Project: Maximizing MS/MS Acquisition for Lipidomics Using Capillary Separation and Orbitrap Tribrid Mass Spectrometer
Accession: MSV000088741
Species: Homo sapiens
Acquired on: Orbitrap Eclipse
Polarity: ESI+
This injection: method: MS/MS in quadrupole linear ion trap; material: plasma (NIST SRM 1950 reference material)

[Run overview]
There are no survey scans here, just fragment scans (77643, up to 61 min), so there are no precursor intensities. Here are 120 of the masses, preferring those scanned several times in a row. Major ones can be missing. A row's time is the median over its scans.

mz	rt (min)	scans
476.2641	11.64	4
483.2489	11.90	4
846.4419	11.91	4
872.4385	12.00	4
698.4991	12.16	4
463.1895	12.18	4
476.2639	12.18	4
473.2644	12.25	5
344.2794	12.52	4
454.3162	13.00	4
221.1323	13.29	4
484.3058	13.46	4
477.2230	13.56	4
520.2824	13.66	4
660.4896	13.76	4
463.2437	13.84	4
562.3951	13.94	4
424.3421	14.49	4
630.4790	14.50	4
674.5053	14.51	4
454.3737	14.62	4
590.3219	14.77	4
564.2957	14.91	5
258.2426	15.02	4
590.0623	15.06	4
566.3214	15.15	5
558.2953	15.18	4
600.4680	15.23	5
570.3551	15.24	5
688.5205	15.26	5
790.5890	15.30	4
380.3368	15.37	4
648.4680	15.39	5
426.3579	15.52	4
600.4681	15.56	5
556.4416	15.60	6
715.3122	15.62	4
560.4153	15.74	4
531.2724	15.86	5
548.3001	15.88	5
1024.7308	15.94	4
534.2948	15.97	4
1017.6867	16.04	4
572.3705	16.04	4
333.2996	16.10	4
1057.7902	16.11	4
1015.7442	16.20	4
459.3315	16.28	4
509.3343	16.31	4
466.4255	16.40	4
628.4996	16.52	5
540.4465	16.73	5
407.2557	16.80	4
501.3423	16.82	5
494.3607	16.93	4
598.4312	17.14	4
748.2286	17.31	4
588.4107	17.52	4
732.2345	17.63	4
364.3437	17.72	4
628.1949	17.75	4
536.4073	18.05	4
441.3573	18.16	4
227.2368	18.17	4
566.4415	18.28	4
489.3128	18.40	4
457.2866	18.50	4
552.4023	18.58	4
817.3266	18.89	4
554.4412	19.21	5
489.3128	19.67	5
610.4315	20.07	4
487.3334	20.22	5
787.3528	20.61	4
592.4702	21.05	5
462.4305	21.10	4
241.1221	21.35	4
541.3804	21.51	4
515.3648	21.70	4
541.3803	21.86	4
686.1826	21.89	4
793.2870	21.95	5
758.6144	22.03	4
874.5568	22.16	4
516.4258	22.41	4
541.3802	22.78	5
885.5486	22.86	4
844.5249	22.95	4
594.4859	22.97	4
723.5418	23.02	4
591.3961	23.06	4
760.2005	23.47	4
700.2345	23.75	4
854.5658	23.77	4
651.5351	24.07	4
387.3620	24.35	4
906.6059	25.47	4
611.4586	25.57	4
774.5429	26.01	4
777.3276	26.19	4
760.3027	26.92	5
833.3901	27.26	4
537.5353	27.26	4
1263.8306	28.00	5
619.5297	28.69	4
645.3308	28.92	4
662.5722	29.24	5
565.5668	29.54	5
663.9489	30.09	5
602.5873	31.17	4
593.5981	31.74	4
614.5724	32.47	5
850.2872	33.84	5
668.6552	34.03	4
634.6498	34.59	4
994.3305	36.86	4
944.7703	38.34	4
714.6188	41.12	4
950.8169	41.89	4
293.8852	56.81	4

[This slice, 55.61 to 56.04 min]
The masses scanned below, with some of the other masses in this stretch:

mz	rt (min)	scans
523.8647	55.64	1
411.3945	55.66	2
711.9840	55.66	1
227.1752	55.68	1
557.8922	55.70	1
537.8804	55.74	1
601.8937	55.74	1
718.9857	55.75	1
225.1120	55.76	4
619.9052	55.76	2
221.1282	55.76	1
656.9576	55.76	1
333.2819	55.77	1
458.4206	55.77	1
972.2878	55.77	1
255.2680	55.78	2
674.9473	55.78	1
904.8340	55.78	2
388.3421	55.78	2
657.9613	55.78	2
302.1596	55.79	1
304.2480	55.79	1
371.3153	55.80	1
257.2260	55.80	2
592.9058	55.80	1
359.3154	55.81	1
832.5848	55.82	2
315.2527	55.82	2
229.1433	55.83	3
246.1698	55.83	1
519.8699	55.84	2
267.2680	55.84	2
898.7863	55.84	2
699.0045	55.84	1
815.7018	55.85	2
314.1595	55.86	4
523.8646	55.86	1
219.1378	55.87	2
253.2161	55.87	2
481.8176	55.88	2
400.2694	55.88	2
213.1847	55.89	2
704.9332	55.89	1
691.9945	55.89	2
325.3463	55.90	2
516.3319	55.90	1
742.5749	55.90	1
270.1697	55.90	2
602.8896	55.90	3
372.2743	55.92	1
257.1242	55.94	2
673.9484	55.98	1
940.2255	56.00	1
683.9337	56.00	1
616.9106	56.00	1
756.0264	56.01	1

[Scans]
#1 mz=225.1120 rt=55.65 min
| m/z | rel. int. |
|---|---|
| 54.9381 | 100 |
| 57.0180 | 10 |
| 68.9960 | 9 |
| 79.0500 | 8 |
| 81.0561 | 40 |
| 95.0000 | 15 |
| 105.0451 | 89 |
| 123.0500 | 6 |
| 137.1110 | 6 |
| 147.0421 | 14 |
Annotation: Ion formula C12H17O4+; adduct and structure open. This scan alone may not settle the call.

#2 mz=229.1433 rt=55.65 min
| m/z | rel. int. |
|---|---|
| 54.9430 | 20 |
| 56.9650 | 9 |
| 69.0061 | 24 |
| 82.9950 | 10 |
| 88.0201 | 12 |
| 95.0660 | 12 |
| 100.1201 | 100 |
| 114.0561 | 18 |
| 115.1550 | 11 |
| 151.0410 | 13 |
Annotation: Ion formula C12H21O4+; adduct and structure open. This ion alone may not settle the call.

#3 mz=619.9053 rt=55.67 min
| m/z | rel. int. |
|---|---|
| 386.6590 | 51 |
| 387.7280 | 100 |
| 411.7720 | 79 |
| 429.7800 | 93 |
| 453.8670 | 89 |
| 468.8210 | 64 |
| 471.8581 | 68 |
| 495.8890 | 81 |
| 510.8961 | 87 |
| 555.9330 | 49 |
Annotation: Likely inorganic or metal-containing ion. (p = 0.65)

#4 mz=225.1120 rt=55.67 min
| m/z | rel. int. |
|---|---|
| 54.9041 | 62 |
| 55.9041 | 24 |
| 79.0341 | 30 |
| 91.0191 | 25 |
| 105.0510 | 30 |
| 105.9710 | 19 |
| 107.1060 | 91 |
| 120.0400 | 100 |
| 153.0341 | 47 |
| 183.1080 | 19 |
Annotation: Ion formula C12H17O4+; adduct and structure open. This scan alone may not settle the call. Some main peaks are unassigned, so the spectrum may be mixed.

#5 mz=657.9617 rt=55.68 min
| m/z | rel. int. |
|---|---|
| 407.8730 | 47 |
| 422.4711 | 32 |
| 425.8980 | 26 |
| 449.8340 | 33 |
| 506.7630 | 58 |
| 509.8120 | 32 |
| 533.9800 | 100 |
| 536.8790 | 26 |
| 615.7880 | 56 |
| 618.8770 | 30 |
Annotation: Likely inorganic or metal-containing ion. (p = 0.65)

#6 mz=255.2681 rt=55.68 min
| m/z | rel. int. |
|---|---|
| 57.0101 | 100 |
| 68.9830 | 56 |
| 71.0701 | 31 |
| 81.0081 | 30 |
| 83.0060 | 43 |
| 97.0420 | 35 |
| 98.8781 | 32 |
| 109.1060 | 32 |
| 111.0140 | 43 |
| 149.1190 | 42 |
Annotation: Unassigned.

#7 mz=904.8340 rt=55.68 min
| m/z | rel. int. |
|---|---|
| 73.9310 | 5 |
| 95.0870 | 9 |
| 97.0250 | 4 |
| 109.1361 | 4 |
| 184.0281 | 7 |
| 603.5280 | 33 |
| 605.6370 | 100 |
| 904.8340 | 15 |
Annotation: Best ion formula, uncertain: C57H110NO6+.

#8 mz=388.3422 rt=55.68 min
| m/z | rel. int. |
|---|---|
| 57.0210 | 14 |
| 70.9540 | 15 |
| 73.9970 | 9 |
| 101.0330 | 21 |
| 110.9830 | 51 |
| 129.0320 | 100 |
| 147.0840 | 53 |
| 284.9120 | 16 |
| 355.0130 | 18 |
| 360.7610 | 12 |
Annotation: Best ion formula, uncertain: C22H46NO4+. This scan alone may not settle the call. Some main peaks are unassigned, so the spectrum may be mixed.

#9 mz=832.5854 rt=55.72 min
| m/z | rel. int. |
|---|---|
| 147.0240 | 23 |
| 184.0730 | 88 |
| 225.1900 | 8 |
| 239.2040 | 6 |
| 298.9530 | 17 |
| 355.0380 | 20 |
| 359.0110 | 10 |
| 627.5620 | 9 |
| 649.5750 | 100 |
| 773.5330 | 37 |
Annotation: Level 3: PC 40:7 | C48H82NO8P | [M+H]+.
Fragment ions:
- 773.5330 C45H76NO7P+•
- 649.5750 C41H77O5+
- 184.0730 C5H15NO4P+

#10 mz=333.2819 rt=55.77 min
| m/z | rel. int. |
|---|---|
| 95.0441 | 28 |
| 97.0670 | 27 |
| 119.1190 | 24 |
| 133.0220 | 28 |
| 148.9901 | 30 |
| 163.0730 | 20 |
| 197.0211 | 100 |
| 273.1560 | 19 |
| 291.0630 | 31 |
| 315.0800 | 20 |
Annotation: Unknown.

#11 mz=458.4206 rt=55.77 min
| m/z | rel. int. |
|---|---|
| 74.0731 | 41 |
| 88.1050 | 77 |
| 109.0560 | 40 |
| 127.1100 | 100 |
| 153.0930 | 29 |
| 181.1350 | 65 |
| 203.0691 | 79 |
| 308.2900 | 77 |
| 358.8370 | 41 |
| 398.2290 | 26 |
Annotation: Best ion formula, uncertain: C27H56NO4+. Some main peaks are unassigned, so the spectrum may be mixed.

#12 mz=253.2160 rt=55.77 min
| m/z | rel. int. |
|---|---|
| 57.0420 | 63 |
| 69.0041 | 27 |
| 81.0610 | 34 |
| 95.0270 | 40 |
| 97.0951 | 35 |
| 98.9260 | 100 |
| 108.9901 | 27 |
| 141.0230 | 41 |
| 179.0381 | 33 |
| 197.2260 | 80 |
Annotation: Best ion formula, uncertain: C16H29O2+. Some main peaks are unassigned, so the spectrum may be mixed.

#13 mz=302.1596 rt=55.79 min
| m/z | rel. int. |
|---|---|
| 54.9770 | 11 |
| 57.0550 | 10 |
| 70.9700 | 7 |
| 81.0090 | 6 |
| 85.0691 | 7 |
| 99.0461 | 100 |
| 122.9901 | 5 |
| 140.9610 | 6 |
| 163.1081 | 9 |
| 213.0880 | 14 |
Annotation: Ion formula C14H24NO6+; adduct and structure open. This scan alone may not settle the call. Some main peaks are unassigned, so the spectrum may be mixed.

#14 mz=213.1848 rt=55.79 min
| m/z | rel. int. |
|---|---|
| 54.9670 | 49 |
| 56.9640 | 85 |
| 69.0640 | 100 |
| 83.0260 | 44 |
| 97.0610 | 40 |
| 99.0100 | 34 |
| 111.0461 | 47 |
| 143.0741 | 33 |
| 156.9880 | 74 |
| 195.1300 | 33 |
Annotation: Best ion formula, uncertain: C13H25O2+. Some main peaks are unassigned, so the spectrum may be mixed.

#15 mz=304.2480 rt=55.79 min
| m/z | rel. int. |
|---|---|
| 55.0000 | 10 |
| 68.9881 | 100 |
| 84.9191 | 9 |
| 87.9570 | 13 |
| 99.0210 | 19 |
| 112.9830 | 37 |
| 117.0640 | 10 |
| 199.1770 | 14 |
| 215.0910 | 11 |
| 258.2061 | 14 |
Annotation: Neutral losses: C2H6O to 258.2061.

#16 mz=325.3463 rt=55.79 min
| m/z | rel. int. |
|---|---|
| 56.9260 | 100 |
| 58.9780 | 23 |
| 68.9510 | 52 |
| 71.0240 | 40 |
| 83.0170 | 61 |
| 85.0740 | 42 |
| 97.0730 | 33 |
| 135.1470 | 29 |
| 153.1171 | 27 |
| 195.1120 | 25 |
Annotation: Unassigned.

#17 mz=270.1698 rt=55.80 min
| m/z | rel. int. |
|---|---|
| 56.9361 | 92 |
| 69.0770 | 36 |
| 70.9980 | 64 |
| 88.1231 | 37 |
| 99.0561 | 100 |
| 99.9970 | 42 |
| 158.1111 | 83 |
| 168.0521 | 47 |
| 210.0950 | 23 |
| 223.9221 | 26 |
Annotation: No confident match or formula.

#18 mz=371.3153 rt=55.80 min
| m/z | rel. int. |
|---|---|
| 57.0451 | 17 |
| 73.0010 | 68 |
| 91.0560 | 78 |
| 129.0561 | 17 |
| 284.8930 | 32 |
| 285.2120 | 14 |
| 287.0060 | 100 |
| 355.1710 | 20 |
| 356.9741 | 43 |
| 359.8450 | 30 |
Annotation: Best ion formula, uncertain: C22H43O4+. This ion alone may not settle the call. Some main peaks are unassigned, so the spectrum may be mixed.

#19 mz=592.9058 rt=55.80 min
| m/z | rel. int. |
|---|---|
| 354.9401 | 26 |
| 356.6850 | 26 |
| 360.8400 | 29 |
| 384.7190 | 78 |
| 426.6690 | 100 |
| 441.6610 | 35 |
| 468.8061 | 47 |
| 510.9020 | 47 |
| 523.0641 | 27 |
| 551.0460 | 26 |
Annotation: Likely inorganic or metal-containing ion. (p = 0.65)

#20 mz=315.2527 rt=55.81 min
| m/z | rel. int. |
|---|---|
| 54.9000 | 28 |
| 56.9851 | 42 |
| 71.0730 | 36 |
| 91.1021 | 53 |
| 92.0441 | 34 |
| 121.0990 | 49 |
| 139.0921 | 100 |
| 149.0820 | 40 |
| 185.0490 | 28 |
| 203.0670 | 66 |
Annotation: Best ion formula, uncertain: C18H35O4+. This scan alone may not settle the call. Some main peaks are unassigned, so the spectrum may be mixed.

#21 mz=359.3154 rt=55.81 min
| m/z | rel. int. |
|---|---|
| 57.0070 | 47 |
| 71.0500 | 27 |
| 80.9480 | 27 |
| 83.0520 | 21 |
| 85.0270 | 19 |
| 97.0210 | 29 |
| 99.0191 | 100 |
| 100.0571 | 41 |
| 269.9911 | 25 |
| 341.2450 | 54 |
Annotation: Ion formula C21H43O4+; adduct and structure open. This scan alone may not settle the call. Some main peaks are unassigned, so the spectrum may be mixed.

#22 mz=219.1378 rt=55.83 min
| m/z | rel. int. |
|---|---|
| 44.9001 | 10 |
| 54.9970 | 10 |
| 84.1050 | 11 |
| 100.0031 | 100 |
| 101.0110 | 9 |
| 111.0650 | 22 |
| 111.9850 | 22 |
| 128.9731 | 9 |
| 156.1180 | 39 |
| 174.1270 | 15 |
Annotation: No confident match or formula.

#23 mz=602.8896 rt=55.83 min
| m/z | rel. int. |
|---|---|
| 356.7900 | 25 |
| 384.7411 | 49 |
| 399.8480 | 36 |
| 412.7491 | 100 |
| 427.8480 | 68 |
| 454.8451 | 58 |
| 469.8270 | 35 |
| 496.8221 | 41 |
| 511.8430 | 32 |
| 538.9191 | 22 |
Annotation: Likely inorganic or metal-containing ion. (p = 0.65)

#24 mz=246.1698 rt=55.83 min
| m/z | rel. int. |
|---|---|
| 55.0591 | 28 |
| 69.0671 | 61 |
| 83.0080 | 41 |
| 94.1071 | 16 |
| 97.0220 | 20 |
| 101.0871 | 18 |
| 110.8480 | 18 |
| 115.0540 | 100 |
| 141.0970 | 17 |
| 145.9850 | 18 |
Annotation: Best ion formula, uncertain: C12H24NO4+. Some main peaks are unassigned, so the spectrum may be mixed.

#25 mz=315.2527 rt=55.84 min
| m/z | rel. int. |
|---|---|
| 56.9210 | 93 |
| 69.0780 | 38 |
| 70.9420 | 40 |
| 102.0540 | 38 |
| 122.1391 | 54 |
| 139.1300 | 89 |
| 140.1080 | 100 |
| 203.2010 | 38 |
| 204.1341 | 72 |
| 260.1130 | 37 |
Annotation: Best ion formula, uncertain: C18H35O4+. Some main peaks are unassigned, so the spectrum may be mixed.

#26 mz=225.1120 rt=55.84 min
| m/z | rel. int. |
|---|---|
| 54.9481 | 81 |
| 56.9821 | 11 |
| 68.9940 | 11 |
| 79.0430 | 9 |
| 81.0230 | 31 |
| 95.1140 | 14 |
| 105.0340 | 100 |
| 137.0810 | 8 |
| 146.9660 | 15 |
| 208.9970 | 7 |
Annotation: Best ion formula, uncertain: C12H17O4+.

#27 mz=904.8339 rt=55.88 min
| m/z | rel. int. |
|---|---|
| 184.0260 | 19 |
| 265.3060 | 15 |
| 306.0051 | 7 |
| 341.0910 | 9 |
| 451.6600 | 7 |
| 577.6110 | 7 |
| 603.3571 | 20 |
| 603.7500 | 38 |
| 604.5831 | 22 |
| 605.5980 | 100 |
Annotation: Best ion formula, uncertain: C57H110NO6+.

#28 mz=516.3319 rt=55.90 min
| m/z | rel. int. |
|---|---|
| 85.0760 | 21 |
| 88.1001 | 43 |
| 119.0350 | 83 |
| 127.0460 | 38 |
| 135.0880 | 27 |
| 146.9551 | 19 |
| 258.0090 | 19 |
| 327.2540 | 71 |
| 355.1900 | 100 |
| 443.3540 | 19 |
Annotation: No annotation.

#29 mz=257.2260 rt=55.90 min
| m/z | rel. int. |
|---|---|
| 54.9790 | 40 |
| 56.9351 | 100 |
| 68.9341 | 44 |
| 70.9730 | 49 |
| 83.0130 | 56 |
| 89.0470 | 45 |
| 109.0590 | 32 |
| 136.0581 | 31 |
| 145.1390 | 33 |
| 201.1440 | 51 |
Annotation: Not annotated.

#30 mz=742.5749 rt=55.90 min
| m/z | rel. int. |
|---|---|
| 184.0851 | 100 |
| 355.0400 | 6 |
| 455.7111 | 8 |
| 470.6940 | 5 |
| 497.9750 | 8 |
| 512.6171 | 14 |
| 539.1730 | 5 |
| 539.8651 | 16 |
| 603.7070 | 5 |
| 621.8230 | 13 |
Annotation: Best ion formula, uncertain: C42H81NO7P+. (p = 0.57)

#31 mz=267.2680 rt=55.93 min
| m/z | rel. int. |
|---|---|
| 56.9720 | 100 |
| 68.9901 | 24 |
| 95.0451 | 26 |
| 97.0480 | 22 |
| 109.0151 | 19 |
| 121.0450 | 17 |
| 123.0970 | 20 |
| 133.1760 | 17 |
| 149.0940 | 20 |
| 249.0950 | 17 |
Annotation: No confident match or formula.

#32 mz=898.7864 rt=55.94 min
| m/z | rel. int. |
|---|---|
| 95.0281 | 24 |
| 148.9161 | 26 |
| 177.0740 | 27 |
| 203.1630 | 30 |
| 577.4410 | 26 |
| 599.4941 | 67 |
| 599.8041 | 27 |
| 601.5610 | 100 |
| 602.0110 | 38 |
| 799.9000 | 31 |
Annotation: Ion formula C57H104NO6+; adduct and structure open. Some main peaks are unassigned, so the spectrum may be mixed.

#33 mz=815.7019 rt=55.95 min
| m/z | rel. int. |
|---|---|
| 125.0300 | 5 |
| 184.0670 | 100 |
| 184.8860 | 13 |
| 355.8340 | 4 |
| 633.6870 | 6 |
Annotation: Best ion formula, uncertain: C47H96N2O6P+. Some main peaks are unassigned, so the spectrum may be mixed.

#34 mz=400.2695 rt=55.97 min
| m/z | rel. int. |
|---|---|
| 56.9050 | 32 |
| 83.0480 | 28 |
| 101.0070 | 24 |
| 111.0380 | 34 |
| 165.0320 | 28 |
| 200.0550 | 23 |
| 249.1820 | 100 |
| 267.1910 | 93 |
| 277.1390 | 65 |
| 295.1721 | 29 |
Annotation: Best ion formula, uncertain: C21H38NO6+. Some main peaks are unassigned, so the spectrum may be mixed.

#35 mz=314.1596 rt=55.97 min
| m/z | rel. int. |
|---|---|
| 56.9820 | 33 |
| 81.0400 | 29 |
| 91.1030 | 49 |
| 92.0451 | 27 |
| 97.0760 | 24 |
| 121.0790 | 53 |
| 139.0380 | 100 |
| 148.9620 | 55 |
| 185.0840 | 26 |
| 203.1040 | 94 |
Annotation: Best ion formula, uncertain: C15H24NO6+. Some main peaks are unassigned, so the spectrum may be mixed.

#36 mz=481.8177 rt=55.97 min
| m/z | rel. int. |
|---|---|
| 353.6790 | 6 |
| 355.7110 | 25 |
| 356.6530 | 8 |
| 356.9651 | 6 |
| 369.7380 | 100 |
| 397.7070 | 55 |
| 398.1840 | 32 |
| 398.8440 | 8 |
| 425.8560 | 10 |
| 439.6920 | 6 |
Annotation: Likely inorganic or metal-containing ion. (p = 0.65)

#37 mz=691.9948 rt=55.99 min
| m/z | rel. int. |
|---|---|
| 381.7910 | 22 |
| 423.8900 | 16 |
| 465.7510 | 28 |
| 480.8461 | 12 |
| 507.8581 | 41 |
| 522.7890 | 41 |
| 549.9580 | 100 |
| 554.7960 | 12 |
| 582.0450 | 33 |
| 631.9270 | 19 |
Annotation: Likely inorganic or metal-containing ion. (p = 0.65)

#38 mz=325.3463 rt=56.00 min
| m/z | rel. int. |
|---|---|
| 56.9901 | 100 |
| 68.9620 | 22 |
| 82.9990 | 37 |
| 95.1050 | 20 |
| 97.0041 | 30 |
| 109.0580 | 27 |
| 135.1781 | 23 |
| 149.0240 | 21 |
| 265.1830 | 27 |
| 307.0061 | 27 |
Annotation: No annotation.

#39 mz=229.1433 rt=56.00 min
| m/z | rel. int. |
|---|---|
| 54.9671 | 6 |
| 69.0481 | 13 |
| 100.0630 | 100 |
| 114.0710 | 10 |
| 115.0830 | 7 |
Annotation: Best ion formula, uncertain: C12H21O4+. This ion alone may not settle the call. Some main peaks are unassigned, so the spectrum may be mixed.

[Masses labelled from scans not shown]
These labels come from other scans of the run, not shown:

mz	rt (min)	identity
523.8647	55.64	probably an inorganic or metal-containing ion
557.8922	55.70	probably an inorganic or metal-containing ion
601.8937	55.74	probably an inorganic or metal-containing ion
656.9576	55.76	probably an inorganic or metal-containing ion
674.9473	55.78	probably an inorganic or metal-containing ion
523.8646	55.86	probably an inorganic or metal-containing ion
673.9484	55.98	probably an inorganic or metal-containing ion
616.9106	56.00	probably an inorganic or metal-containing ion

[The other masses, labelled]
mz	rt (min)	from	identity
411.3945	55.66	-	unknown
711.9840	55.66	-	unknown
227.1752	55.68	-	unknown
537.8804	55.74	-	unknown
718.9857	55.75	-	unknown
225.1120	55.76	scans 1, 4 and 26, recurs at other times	probably C12H17O4+ (perhaps background, or a peak's tail)
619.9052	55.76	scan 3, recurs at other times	probably an inorganic or metal-containing ion (perhaps background, or a peak's tail)
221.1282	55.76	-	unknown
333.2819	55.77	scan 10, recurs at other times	unknown (perhaps background, or a peak's tail)
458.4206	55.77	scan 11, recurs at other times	tentatively C27H56NO4+ (the spectrum may be mixed) (perhaps background, or a peak's tail)
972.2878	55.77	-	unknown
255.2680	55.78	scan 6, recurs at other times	unknown (perhaps background, or a peak's tail)
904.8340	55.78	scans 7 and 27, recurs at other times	tentatively C57H110NO6+ (perhaps background, or a peak's tail)
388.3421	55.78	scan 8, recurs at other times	tentatively C22H46NO4+ (the spectrum may be mixed) (perhaps background, or a peak's tail)
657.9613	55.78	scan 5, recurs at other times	probably an inorganic or metal-containing ion (perhaps background, or a peak's tail)
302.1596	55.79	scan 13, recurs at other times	probably C14H24NO6+ (the spectrum may be mixed) (perhaps background, or a peak's tail)
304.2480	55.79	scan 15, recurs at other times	unknown (perhaps background, or a peak's tail)
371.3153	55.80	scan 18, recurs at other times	tentatively C22H43O4+ (the spectrum may be mixed) (perhaps background, or a peak's tail)
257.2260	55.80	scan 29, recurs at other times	unknown (perhaps background, or a peak's tail)
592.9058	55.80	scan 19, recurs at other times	probably an inorganic or metal-containing ion (perhaps background, or a peak's tail)
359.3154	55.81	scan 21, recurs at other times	probably C21H43O4+ (the spectrum may be mixed) (perhaps background, or a peak's tail)
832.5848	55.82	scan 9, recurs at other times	PC 40:7, C48H82NO8P [M+H]+ (perhaps background, or a peak's tail)
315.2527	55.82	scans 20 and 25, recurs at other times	tentatively C18H35O4+ (the spectrum may be mixed) (perhaps background, or a peak's tail)
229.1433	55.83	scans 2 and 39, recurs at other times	probably C12H21O4+ (perhaps background, or a peak's tail)
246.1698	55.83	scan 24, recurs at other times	tentatively C12H24NO4+ (the spectrum may be mixed) (perhaps background, or a peak's tail)
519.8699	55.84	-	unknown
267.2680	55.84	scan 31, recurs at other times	unknown (perhaps background, or a peak's tail)
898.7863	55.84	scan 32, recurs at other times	probably C57H104NO6+ (the spectrum may be mixed) (perhaps background, or a peak's tail)
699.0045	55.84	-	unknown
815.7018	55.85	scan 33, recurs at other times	tentatively C47H96N2O6P+ (the spectrum may be mixed) (perhaps background, or a peak's tail)
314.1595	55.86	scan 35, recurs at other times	tentatively C15H24NO6+ (the spectrum may be mixed) (perhaps background, or a peak's tail)
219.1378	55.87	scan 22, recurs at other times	unknown (perhaps background, or a peak's tail)
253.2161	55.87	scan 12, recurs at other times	tentatively C16H29O2+ (the spectrum may be mixed) (perhaps background, or a peak's tail)
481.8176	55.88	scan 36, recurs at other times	probably an inorganic or metal-containing ion (perhaps background, or a peak's tail)
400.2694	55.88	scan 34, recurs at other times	tentatively C21H38NO6+ (the spectrum may be mixed) (perhaps background, or a peak's tail)
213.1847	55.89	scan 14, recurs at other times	tentatively C13H25O2+ (the spectrum may be mixed) (perhaps background, or a peak's tail)
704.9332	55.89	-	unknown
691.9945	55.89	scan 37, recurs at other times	probably an inorganic or metal-containing ion (perhaps background, or a peak's tail)
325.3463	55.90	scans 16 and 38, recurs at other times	unknown (perhaps background, or a peak's tail)
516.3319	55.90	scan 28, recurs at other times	unknown (perhaps background, or a peak's tail)
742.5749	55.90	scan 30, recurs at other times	tentatively C42H81NO7P+ (perhaps background, or a peak's tail)
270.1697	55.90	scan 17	unknown
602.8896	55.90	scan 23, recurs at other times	probably an inorganic or metal-containing ion (perhaps background, or a peak's tail)
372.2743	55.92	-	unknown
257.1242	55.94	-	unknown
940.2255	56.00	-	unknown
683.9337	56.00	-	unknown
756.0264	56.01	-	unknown